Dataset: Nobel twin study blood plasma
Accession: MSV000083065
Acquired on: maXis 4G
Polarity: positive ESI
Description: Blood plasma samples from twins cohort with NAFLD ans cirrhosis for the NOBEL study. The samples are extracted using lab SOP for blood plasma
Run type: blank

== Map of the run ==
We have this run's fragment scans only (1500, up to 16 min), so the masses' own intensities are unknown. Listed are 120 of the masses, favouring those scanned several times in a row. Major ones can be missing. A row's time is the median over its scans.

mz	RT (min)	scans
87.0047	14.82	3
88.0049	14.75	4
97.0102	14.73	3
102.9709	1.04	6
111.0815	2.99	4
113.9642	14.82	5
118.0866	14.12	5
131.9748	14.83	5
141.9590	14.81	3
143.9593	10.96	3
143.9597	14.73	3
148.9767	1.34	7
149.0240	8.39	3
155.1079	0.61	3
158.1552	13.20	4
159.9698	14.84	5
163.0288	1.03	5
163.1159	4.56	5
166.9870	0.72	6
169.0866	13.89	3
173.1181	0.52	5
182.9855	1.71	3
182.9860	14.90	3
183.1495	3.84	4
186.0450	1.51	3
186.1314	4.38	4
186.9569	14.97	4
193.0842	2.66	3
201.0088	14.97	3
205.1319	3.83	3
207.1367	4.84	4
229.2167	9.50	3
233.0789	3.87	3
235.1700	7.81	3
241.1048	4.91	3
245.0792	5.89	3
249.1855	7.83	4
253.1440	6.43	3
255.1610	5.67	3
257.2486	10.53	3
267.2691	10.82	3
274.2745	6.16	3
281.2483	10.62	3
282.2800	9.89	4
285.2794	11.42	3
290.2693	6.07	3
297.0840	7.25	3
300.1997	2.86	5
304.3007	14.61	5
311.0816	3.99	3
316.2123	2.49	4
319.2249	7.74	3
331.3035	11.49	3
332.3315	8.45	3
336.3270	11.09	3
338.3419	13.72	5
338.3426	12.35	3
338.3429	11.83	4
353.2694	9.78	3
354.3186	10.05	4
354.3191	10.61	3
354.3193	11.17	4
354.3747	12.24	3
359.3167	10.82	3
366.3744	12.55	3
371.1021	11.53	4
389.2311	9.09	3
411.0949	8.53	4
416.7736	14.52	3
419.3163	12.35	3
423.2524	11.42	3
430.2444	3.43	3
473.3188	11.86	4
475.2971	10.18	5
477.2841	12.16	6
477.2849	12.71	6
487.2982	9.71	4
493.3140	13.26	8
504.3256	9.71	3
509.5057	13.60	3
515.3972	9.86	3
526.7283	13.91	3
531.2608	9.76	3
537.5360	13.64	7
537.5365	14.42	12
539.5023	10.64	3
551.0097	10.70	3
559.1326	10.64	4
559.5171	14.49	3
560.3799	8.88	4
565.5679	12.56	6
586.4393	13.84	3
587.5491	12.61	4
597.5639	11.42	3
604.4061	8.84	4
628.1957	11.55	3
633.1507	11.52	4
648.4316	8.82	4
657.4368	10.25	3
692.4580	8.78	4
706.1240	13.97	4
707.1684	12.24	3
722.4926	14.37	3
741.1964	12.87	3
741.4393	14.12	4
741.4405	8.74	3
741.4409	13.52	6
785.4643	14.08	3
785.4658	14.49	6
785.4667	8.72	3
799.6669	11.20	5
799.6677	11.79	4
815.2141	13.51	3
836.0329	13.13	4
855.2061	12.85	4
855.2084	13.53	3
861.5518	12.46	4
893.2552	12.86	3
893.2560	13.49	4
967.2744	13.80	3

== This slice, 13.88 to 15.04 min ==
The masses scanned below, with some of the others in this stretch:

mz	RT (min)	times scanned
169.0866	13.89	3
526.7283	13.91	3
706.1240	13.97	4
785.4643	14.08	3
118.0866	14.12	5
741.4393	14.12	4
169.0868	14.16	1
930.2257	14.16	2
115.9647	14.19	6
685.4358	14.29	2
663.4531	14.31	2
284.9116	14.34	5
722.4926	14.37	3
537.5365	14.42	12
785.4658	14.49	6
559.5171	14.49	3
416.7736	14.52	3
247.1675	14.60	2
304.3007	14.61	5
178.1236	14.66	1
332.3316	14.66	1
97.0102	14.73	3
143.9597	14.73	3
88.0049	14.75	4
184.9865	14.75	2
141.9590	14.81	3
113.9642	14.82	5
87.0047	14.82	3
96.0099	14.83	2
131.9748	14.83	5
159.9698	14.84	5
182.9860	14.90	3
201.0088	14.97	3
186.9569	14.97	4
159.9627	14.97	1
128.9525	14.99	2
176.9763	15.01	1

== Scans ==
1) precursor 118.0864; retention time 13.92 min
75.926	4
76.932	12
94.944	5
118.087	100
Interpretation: The ion is C5H12NO2+.

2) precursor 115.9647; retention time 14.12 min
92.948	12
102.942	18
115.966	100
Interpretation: Likely inorganic or metal-containing ion. This scan alone may not settle the call. Confidence 0.78.

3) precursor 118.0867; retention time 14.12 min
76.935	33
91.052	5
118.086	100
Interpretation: The ion is C5H12NO2+. This scan alone may not settle the call.

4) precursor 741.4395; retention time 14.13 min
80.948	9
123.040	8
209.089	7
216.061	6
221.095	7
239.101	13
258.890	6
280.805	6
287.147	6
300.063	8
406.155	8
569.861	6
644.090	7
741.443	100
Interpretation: Likely siloxane background ion. This scan alone may not settle the call. Confidence 0.93.

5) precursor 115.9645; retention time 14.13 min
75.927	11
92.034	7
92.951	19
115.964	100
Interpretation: Likely inorganic or metal-containing ion. This scan alone may not settle the call. Confidence 0.78.

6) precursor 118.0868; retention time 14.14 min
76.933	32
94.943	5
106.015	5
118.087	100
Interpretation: Tentative composition C5H12NO2+.

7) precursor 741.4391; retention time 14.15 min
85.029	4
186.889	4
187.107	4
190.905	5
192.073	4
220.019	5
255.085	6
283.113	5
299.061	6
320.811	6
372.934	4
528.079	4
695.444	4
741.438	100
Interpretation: Likely siloxane background ion. This scan alone may not settle the call. Confidence 0.93.

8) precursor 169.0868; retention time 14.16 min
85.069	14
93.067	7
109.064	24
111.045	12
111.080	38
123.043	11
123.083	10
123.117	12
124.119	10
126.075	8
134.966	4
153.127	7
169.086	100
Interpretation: Tentative composition C9H13O3+.

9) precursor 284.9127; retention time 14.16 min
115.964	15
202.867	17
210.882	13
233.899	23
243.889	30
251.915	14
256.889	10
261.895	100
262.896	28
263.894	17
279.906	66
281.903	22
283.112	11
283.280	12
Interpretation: Likely inorganic or metal-containing ion. Confidence 0.80.

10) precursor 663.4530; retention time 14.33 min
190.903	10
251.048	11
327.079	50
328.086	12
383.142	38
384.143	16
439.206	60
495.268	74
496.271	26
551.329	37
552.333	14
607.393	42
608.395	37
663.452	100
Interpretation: Formula C42H63O4P, ion [M+H]+. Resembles Tris(2,4-di-tert-butylphenyl)phosphate (CC(C)(C)c1ccc(OP(=O)(Oc2ccc(C(C)(C)C)cc2C(C)(C)C)Oc2ccc(C(C)(C)C)cc2C(C)(C)C)c(C(C)(C)C)c1) but not peak for peak; possibly an isomer. (Organic acids and derivatives > Organic phosphoric acids and derivatives).
Peak formulas, by exact mass:
  328.086 C18H17O4P+•
  383.142 C22H24O4P+
  439.206 C26H32O4P+
  495.268 C30H40O4P+
  551.329 C34H48O4P+
  607.393 C38H56O4P+ (C4H8 lost)
  663.452 C42H64O4P+ precursor

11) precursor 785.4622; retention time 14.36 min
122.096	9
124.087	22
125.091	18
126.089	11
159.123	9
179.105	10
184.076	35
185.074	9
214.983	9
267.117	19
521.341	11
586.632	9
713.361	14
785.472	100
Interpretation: Fragments with one fitting formula: 124.087 C6H10N3+, 122.096 C8H12N+.

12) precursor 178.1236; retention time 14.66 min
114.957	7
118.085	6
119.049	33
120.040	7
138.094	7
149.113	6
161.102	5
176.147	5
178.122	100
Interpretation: Losses from the precursor: C3H9N to 119.049.

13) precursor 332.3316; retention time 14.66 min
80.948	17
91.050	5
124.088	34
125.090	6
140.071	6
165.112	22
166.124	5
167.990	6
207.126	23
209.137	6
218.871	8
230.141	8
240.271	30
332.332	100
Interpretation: Tentative composition C23H42N+. Some main peaks are unassigned, so the spectrum may be mixed.

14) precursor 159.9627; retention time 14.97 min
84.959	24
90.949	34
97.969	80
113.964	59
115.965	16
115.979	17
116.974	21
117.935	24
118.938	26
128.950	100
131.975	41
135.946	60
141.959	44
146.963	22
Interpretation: Likely inorganic or metal-containing ion. Confidence 0.80.

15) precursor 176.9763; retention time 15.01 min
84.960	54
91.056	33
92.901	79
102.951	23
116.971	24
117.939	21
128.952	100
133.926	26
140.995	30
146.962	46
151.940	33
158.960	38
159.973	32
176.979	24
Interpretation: Likely inorganic or metal-containing ion. Confidence 0.65.

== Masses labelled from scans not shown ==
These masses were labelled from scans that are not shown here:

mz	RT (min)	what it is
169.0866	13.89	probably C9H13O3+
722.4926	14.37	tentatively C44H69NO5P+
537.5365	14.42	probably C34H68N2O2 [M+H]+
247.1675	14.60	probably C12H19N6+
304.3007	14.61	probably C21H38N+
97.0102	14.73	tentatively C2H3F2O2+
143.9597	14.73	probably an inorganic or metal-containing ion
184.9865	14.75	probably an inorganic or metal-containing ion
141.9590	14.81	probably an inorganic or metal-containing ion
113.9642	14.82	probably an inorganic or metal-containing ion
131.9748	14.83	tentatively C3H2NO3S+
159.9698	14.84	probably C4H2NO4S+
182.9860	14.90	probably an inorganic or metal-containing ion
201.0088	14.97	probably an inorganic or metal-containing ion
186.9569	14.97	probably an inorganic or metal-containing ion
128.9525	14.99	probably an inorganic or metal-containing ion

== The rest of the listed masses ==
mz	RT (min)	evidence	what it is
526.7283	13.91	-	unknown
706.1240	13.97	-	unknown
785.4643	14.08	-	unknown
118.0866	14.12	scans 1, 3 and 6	probably C5H12NO2+
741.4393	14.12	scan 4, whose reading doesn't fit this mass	unknown
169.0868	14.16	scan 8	tentatively C9H13O3+
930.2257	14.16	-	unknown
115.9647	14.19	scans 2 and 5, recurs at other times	probably an inorganic or metal-containing ion (perhaps background, or a peak's tail)
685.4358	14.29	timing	probably [M+Na]+ of the molecule that gives 663.4531 (tentatively Tris(2,4-di-tert-butylphenyl)phosphate or an isomer), usually a lab contaminant
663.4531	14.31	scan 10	tentatively Tris(2,4-di-tert-butylphenyl)phosphate or an isomer, C42H63O4P [M+H]+, usually a lab contaminant
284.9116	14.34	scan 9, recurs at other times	probably an inorganic or metal-containing ion (perhaps background, or a peak's tail)
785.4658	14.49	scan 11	unknown
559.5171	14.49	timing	probably [M+Na]+ of the molecule that gives 537.5365 (C34H68N2O2)
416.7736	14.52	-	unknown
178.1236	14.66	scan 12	unknown
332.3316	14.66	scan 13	tentatively C23H42N+ (the spectrum may be mixed)
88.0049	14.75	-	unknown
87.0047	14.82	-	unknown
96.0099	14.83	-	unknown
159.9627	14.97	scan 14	probably an inorganic or metal-containing ion
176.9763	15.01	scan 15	probably an inorganic or metal-containing ion

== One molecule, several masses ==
- At 14.31 min, 2 masses probably come from one molecule, tentatively Tris(2,4-di-tert-butylphenyl)phosphate or an isomer (C42H63O4P), usually a lab contaminant: 663.4531 [M+H]+ and 685.4358 [M+Na]+.
- At 14.42 min, 2 masses probably come from one molecule, C34H68N2O2: 537.5365 [M+H]+ and 559.5171 [M+Na]+.